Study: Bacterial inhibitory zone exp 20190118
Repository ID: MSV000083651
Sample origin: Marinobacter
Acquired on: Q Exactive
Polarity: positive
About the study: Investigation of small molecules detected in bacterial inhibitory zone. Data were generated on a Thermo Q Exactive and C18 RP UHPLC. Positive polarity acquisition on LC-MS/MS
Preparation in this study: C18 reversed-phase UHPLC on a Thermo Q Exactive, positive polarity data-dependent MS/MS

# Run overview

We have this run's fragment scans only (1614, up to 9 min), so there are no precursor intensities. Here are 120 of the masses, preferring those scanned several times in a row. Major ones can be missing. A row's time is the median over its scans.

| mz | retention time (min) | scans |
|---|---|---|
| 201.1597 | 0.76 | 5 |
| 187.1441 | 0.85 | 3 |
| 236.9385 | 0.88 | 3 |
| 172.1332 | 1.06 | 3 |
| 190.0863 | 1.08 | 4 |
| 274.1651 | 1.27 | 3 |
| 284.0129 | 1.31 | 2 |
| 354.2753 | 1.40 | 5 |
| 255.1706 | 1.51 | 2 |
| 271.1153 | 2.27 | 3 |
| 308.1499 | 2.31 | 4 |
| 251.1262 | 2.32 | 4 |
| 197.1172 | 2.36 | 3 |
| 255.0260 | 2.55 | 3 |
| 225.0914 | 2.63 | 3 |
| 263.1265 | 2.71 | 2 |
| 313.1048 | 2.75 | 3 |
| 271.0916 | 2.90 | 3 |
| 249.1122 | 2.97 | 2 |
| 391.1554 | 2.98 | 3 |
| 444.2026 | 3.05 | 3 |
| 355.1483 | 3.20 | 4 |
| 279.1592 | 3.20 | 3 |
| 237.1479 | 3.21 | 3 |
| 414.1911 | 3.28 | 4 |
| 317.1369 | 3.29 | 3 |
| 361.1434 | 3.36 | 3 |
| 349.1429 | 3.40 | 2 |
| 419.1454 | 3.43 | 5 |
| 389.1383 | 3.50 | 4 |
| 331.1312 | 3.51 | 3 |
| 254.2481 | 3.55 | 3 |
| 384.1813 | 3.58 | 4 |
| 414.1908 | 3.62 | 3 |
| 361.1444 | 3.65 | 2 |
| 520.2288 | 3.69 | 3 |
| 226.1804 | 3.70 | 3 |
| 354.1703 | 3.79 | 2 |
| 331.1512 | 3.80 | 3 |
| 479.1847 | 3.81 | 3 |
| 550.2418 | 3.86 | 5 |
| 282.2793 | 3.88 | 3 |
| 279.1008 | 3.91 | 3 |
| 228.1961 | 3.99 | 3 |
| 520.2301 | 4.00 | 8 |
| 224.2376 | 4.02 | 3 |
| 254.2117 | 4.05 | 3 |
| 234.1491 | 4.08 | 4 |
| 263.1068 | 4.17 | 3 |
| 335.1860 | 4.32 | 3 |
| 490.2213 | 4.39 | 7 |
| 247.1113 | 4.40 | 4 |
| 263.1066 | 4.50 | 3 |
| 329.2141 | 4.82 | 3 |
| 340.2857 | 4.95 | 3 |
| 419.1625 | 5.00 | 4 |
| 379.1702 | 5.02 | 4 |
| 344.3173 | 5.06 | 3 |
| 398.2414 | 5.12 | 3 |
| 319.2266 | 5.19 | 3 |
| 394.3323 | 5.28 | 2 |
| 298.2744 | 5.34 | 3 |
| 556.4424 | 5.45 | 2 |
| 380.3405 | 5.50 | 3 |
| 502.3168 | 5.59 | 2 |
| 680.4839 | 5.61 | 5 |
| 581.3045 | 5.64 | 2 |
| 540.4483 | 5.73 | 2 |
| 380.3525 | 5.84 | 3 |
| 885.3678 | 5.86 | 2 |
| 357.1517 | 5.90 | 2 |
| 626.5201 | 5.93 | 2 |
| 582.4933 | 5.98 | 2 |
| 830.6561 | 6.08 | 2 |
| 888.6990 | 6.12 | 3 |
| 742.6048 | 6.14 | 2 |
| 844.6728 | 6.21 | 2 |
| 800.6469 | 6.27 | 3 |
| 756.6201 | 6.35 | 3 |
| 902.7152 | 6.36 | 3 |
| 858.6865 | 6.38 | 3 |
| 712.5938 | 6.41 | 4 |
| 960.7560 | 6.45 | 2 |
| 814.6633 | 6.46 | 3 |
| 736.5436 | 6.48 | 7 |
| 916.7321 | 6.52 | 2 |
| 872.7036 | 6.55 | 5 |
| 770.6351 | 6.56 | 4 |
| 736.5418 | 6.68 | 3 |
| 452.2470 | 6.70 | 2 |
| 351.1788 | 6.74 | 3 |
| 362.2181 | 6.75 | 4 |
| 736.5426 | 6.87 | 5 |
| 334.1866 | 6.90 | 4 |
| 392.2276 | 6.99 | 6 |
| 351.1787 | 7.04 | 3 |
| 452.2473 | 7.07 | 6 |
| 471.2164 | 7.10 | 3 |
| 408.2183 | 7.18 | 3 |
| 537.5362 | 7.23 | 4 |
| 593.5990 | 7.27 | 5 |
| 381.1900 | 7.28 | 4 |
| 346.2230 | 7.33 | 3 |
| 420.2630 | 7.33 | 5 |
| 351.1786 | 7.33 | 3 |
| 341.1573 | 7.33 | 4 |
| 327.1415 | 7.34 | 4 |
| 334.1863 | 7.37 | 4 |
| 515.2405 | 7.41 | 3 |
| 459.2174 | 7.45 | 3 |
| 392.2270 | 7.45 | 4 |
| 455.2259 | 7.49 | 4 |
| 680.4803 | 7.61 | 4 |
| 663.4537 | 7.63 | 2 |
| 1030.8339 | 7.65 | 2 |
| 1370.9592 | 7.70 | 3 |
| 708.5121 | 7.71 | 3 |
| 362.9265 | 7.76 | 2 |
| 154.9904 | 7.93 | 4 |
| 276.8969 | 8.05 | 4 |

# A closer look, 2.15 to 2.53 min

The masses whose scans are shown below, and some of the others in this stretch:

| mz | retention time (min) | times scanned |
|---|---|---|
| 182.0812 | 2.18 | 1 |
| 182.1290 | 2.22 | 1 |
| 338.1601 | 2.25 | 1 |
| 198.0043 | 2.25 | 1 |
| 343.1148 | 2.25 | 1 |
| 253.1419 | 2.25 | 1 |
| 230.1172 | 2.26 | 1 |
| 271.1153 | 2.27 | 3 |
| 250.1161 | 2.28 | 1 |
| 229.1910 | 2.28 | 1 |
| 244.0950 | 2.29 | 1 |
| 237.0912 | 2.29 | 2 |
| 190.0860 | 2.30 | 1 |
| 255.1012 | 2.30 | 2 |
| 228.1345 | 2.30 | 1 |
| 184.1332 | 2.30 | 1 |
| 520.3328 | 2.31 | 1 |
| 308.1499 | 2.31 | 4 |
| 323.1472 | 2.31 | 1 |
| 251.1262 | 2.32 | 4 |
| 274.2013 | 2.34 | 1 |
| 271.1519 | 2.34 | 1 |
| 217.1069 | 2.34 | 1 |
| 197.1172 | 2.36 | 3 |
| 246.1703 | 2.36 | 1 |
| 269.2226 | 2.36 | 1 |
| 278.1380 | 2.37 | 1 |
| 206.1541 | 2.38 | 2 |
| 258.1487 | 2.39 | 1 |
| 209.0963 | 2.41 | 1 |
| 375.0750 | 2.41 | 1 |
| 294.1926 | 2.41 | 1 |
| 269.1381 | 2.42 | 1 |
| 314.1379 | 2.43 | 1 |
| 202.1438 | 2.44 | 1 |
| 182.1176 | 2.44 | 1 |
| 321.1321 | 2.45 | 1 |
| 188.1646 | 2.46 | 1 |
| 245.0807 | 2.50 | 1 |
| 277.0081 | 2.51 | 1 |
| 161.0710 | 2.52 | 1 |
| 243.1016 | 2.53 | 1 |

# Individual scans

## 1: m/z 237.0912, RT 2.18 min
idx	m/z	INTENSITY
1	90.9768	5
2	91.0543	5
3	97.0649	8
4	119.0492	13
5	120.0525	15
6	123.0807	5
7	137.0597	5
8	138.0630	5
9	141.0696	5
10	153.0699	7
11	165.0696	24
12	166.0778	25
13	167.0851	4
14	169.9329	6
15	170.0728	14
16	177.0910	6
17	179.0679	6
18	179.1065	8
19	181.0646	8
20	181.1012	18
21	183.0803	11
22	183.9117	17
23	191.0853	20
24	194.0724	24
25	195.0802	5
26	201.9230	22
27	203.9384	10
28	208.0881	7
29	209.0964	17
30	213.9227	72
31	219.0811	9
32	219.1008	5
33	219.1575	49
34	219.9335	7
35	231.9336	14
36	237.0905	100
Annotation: The ion is C16H13O2+. May be an in-source fragment.

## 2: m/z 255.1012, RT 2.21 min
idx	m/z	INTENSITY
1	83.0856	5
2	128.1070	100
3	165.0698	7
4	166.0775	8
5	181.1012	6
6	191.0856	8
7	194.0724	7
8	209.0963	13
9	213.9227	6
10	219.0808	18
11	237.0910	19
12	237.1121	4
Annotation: The ion is C16H15O3+. May be an in-source fragment. Some main peaks are unassigned, so the spectrum may be mixed.

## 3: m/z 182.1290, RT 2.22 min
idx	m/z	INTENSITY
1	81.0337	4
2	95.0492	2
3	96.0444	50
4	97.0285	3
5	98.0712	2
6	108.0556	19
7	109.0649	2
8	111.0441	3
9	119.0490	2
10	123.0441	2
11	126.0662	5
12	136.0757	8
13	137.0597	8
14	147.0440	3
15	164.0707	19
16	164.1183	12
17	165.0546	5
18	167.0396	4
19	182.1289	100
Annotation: C9H16N3O+; most likely C9H15N3O as [M+H]+. No structure assigned. Estimated probability 0.87.
Peak assignments:
81.0337 C5H5O+ (loss of C4H11N3)
95.0492 C6H7O+ (loss of C3H9N3)
96.0444 C5H6NO+ (loss of C4H10N2)
98.0712 C4H8N3+ (loss of C5H8O)
108.0556 C5H6N3+ (loss of C4H10O)
109.0649 C7H9O+ (loss of C2H7N3)
126.0662 C5H8N3O+ (loss of C4H8)
136.0757 C8H10NO+ (loss of CH6N2)
164.1183 C9H14N3+ (loss of H2O)
182.1289 precursor

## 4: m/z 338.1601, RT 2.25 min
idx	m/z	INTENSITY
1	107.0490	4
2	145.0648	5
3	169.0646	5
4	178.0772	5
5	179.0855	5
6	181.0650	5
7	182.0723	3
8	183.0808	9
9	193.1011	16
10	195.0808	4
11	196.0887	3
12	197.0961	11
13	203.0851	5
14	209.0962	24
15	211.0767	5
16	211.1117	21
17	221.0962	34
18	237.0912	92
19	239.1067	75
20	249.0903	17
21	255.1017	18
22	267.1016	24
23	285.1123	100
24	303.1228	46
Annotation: C17H24NO6+; most likely C17H20O6 as [M+NH4]+. No structure assigned. Estimated probability 0.84.
Peak assignments:
145.0648 C10H9O+ (loss of C7H15NO5)
169.0646 C12H9O+
179.0855 C14H11+
181.0650 C13H9O+
183.0808 C13H11O+
193.1011 C15H13+
197.0961 C14H13O+
203.0851 C16H11+
209.0962 C15H13O+
211.0767 C14H11O2+
211.1117 C15H15O+
221.0962 C16H13O+
237.0912 C16H13O2+
239.1067 C16H15O2+
249.0903 C17H13O2+
255.1017 C16H15O3+
267.1016 C17H15O3+
285.1123 C17H17O4+ (loss of 2 H2O + NH3)
303.1228 C17H19O5+ (loss of H2O + NH3)

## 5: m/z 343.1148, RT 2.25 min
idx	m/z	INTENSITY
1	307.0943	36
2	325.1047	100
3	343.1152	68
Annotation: Elutes with scan 4, and the two masses fit one molecule, C17H20O6, as [M+NH4]+ there and [M+Na]+ here. The ion is then C17H20NaO6+.
Peak assignments:
325.1047 C17H18NaO5+ (loss of H2O)
343.1152 precursor

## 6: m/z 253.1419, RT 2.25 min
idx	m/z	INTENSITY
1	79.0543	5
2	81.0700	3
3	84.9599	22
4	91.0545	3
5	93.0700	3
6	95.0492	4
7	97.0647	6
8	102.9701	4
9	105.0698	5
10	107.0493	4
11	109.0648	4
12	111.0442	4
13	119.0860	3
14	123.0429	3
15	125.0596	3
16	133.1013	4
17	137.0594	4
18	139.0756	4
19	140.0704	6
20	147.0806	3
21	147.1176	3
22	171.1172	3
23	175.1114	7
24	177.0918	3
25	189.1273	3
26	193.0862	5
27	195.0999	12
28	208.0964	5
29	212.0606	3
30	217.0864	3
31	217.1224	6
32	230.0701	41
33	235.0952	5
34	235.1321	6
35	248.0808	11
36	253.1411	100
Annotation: C12H22NaO4+; most likely C12H22O4 as [M+Na]+. No structure assigned.

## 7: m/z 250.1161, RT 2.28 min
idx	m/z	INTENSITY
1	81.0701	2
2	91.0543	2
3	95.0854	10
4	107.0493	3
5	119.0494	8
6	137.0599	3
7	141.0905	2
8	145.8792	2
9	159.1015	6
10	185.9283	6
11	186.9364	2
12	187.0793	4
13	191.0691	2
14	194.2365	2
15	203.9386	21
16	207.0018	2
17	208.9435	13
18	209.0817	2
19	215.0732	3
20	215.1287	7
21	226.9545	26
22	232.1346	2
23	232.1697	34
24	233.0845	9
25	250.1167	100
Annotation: Ion formula probably C10H17N3NaO3+. This ion alone may not settle the call.

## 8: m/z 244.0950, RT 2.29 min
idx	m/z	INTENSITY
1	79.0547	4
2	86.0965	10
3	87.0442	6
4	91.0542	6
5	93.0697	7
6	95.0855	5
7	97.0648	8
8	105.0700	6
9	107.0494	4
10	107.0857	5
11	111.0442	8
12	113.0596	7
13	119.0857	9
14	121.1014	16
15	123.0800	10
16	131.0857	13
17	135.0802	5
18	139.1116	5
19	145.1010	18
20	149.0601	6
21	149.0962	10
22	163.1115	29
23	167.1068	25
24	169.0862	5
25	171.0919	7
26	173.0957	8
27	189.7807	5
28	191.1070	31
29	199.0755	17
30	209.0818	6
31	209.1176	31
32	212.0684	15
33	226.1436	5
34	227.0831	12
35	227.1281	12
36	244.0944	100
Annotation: C12H15NNaO3+; most likely C12H15NO3 as [M+Na]+. No structure assigned. Estimated probability 0.81.
Peak assignments:
79.0547 C6H7+ (loss of C6H8NNaO3)
86.0965 C5H12N+ (loss of C7H3NaO3)
87.0442 C4H7O2+ (loss of C8H8NNaO)
91.0542 C7H7+ (loss of C5H8NNaO3)
93.0697 C7H9+ (loss of C5H6NNaO3)
95.0855 C7H11+ (loss of C5H4NNaO3)
97.0648 C6H9O+ (loss of C6H6NNaO2)
105.0700 C8H9+ (loss of C4H6NNaO3)
107.0494 C7H7O+ (loss of C5H8NNaO2)
107.0857 C8H11+ (loss of C4H4NNaO3)
111.0442 C6H7O2+ (loss of C6H8NNaO)
113.0596 C6H9O2+ (loss of C6H6NNaO)
119.0857 C9H11+ (loss of C3H4NNaO3)
121.1014 C9H13+ (loss of C3H2NNaO3)
123.0800 C8H11O+ (loss of C4H4NNaO2)
131.0857 C10H11+ (loss of C2H4NNaO3)
135.0802 C9H11O+ (loss of C3H4NNaO2)
139.1116 C9H15O+ (loss of C3NNaO2)
145.1010 C11H13+ (loss of CH2NNaO3)
149.0601 C9H9O2+ (loss of C3H6NNaO)
149.0962 C10H13O+ (loss of C2H2NNaO2)
163.1115 C11H15O+ (loss of CNNaO2)
167.1068 C10H15O2+ (loss of C2NNaO)
169.0862 C9H13O3+ (loss of C3H2NNa)
173.0957 C12H13O+ (loss of H2NNaO2)
191.1070 C12H15O2+ (loss of NNaO)
212.0684 C11H11NNaO2+ (loss of CH4O)
244.0944 precursor

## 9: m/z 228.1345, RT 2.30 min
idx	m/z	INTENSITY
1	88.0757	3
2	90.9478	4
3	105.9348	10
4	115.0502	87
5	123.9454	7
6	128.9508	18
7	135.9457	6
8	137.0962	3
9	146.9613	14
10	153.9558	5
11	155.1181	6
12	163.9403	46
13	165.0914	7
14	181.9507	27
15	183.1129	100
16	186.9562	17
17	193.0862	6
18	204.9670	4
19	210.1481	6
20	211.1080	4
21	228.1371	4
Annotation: Ion formula probably C13H19NNaO+. This ion alone may not settle the call. Some main peaks are unassigned, so the spectrum may be mixed.

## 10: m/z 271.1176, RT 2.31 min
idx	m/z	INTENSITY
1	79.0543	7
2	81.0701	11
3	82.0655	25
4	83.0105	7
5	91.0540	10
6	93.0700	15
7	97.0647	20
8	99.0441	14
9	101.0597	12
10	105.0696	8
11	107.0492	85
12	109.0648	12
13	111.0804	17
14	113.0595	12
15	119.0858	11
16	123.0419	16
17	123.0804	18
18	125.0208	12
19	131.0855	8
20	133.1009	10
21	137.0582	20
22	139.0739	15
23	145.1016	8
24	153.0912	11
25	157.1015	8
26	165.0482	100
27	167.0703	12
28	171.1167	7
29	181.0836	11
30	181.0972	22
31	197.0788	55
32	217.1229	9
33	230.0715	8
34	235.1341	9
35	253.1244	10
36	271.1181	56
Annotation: Ion formula probably C13H19O6+.

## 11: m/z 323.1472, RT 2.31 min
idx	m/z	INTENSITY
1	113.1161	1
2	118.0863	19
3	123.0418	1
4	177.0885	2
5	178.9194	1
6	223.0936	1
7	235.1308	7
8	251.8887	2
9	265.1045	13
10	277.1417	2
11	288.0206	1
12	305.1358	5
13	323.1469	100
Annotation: The ion is C15H24NaO6+. This scan alone may not settle the call. Estimated probability 0.93.
Peak assignments:
123.0418 C5H8NaO2+
177.0885 C9H14NaO2+ (loss of C6H10O4)
223.0936 C10H16NaO4+ (loss of C5H8O2)
235.1308 C12H20NaO3+ (loss of C3H4O3)
265.1045 C12H18NaO5+ (loss of C3H6O)
277.1417 C14H22NaO4+ (loss of CH2O2)
305.1358 C15H22NaO5+ (loss of H2O)
323.1469 precursor

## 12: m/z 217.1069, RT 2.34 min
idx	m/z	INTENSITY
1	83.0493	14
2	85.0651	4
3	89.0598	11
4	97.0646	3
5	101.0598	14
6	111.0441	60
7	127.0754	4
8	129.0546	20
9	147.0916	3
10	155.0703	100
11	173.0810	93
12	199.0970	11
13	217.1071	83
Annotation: Tentatively Lactone G (AA-DEG), O=C1CCCCC(=O)OCCOCCO1 (C10H16O5, [M+H]+). Estimated probability 0.62.
Peak assignments:
83.0493 C5H7O+ (loss of C5H10O4)
89.0598 C4H9O2+ (loss of C6H8O3)
101.0598 C5H9O2+ (loss of C5H8O3)
111.0441 C6H7O2+ (loss of C4H10O3)
127.0754 C7H11O2+ (loss of C3H6O3)
129.0546 C6H9O3+ (loss of C4H8O2)
155.0703 C8H11O3+ (loss of C2H6O2)
173.0810 C8H13O4+ (loss of C2H4O)
199.0970 C10H15O4+ (loss of H2O)
217.1071 precursor
Ranked candidates for C10H16O5 [M+H]+:
0.62 Lactone G (AA-DEG), O=C1CCCCC(=O)OCCOCCO1
0.38 not listed

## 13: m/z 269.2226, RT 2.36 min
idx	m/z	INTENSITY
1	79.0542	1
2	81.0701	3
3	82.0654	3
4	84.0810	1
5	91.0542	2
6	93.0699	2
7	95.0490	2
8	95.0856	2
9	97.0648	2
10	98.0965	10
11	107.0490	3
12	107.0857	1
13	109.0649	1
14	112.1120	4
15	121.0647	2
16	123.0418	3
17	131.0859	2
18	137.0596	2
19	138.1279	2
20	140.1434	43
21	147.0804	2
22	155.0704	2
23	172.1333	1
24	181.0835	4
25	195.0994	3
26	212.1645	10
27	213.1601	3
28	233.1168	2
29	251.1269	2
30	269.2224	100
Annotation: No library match. Candidate ion formulas, none certain: C15H29N2O2+ 0.24. Low-mass fragments fit 140.1434 C9H18N+, 112.1120 C7H14N+, 98.0965 C6H12N+, 82.0654 C5H8N+, 81.0701 C6H9+.

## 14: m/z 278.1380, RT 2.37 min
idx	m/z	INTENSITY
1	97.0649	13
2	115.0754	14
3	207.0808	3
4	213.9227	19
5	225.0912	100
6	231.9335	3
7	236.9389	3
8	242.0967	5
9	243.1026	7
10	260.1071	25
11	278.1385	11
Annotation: Ion formula probably C15H20NO4+. Estimated probability 0.88.
Peak assignments:
97.0649 C6H9O+ (loss of C9H11NO3)
115.0754 C6H11O2+ (loss of C9H9NO2)
225.0912 C15H13O2+ (loss of 2 H2O + NH3)
243.1026 C15H15O3+ (loss of H2O + NH3)
278.1385 precursor

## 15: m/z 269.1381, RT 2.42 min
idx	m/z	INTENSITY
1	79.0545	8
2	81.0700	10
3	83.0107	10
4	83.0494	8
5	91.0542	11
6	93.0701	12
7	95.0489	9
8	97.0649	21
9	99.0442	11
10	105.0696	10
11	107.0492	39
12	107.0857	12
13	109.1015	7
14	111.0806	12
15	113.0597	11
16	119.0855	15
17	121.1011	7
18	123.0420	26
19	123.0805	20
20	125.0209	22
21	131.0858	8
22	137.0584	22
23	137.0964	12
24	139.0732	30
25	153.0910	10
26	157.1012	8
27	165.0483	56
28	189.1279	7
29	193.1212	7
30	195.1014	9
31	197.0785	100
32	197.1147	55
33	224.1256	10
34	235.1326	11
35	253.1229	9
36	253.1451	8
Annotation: C12H22NaO5+; most likely C12H22O5 as [M+Na]+. No structure assigned. This scan alone may not settle the call. Estimated probability 0.71.
Peak assignments:
79.0545 C6H7+
81.0700 C6H9+ (loss of C6H13NaO5)
83.0107 C2H4NaO2+ (loss of C10H18O3)
83.0494 C5H7O+ (loss of C7H15NaO4)
91.0542 C7H7+
93.0701 C7H9+
95.0489 C6H7O+
97.0649 C6H9O+ (loss of C6H13NaO4)
99.0442 C5H7O2+ (loss of C7H15NaO3)
105.0696 C8H9+
107.0492 C7H7O+
107.0857 C8H11+
109.1015 C8H13+ (loss of C4H9NaO5)
111.0806 C7H11O+ (loss of C5H11NaO4)
113.0597 C6H9O2+ (loss of C6H13NaO3)
119.0855 C9H11+
121.1011 C9H13+
123.0420 C5H8NaO2+ (loss of C7H14O3)
123.0805 C8H11O+
125.0209 C4H6NaO3+ (loss of C8H16O2)
131.0858 C10H11+
137.0584 C6H10NaO2+ (loss of C6H12O3)
137.0964 C9H13O+
139.0732 C6H12NaO2+ (loss of C6H10O3)
153.0910 C9H13O2+
195.1014 C11H15O3+
197.0785 C8H14NaO4+ (loss of C4H8O)
197.1147 C9H18NaO3+ (loss of C3H4O2)

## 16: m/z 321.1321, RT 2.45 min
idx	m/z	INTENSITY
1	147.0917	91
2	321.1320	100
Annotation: Ion formula probably C15H22NaO6+. This ion alone may not settle the call.

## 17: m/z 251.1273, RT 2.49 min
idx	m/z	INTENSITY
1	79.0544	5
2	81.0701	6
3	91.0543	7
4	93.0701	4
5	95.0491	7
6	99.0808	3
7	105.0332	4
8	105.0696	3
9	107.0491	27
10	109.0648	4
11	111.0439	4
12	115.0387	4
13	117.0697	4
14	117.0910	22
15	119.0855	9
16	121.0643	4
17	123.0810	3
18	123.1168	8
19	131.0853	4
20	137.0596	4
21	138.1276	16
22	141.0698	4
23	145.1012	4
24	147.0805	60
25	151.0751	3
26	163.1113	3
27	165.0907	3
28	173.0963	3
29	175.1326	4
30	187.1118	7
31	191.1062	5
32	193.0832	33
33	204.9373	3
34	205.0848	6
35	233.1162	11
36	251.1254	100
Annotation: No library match. Formula: undetermined. Neutral losses: H2O to 233.1162, CH2O2 + H2O to 187.1118, C5H8O4 to 119.0855. Low-mass fragments fit 145.1012 C11H13+, 131.0853 C10H11+, 123.1168 C9H15+, 123.0810 C8H11O+, 119.0855 C9H11+, 117.0697 C9H9+, 115.0387 C5H7O3+, 105.0696 C8H9+, 93.0701 C7H9+, 91.0543 C7H7+, 81.0701 C6H9+, 79.0544 C6H7+.

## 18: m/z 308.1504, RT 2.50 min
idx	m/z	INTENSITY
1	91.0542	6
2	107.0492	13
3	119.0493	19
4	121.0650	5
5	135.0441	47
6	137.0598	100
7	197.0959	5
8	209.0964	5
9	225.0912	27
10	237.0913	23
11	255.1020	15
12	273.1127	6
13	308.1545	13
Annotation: C16H22NO5+; most likely C16H18O5 as [M+NH4]+. No structure assigned. Estimated probability 0.91.
Peak assignments:
91.0542 C7H7+
107.0492 C7H7O+
119.0493 C8H7O+ (loss of C8H15NO4)
121.0650 C8H9O+ (loss of C8H13NO4)
135.0441 C8H7O2+ (loss of C8H15NO3)
137.0598 C8H9O2+ (loss of C8H13NO3)
197.0959 C14H13O+
209.0964 C15H13O+
225.0912 C15H13O2+
237.0913 C16H13O2+
255.1020 C16H15O3+ (loss of 2 H2O + NH3)
273.1127 C16H17O4+ (loss of H2O + NH3)
Ranked candidates for C16H18O5 [M+NH4]+:
0.10 OCc1cccc(COCc2cccc(CO)c2O)c1O
0.90 not listed

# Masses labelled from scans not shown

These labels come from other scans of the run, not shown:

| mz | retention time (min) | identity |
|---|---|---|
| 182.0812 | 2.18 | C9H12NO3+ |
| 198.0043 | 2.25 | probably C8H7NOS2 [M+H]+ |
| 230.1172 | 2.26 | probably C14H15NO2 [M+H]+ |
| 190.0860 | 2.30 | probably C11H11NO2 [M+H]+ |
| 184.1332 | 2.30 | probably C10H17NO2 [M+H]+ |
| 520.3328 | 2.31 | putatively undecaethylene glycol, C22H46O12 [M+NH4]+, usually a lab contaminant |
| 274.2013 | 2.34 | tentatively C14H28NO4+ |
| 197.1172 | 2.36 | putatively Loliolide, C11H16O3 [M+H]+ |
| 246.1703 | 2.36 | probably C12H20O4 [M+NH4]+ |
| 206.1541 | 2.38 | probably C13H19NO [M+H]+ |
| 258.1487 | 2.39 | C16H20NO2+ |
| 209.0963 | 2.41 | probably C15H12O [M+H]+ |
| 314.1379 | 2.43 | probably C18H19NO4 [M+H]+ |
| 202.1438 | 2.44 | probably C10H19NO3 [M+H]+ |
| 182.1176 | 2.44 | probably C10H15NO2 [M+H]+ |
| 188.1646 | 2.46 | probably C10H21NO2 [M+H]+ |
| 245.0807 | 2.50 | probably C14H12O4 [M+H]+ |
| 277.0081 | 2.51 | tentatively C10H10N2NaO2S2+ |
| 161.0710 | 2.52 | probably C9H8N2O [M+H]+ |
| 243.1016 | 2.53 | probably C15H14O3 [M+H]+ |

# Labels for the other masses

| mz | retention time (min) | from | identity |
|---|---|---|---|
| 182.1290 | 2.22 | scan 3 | probably C9H15N3O [M+H]+ |
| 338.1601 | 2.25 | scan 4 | probably C17H20O6 [M+NH4]+ |
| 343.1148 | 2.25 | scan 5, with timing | probably [M+Na]+ of the molecule that gives 338.1601 (C17H20O6) |
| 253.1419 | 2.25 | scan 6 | probably C12H22O4 [M+Na]+ |
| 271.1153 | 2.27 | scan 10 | tentatively C13H19O6+ |
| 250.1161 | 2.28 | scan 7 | tentatively C10H17N3NaO3+ |
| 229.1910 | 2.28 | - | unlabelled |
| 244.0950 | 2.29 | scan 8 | probably C12H15NO3 [M+Na]+ |
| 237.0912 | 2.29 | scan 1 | probably C16H13O2+ |
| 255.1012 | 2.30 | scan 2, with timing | probably [M+H-2H2O]+ of the molecule that gives 308.1499 (C16H18O5) |
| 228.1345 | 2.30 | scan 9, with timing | probably [M+Na]+ of the molecule that gives 206.1541 (C13H19NO) |
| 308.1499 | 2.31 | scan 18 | probably C16H18O5 [M+NH4]+ |
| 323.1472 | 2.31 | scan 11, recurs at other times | probably C15H24NaO6+ (perhaps background, or a peak's tail) |
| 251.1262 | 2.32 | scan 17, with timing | probably [M+Na]+ of the molecule that gives 246.1703 (C12H20O4) |
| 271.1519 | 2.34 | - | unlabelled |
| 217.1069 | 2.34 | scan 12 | tentatively Lactone G (AA-DEG), C10H16O5 [M+H]+, usually a lab contaminant |
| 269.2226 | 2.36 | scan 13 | unlabelled |
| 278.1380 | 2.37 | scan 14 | tentatively C15H20NO4+ |
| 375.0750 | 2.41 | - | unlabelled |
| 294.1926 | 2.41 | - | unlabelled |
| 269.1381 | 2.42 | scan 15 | probably C12H22O5 [M+Na]+ |
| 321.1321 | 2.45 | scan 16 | tentatively C15H22NaO6+ |

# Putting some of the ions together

- At 2.25 min, 2 masses probably come from one molecule, C17H20O6: 338.1601 [M+NH4]+ and 343.1148 [M+Na]+.
- At 2.31 min, 2 masses probably come from one molecule, C16H18O5: 308.1499 [M+NH4]+ and 255.1012 [M+H-2H2O]+.
- At 2.36 min, 2 masses probably come from one molecule, C12H20O4: 246.1703 [M+NH4]+ and 251.1262 [M+Na]+.
- At 2.38 min, 2 masses probably come from one molecule, C13H19NO: 206.1541 [M+H]+ and 228.1345 [M+Na]+.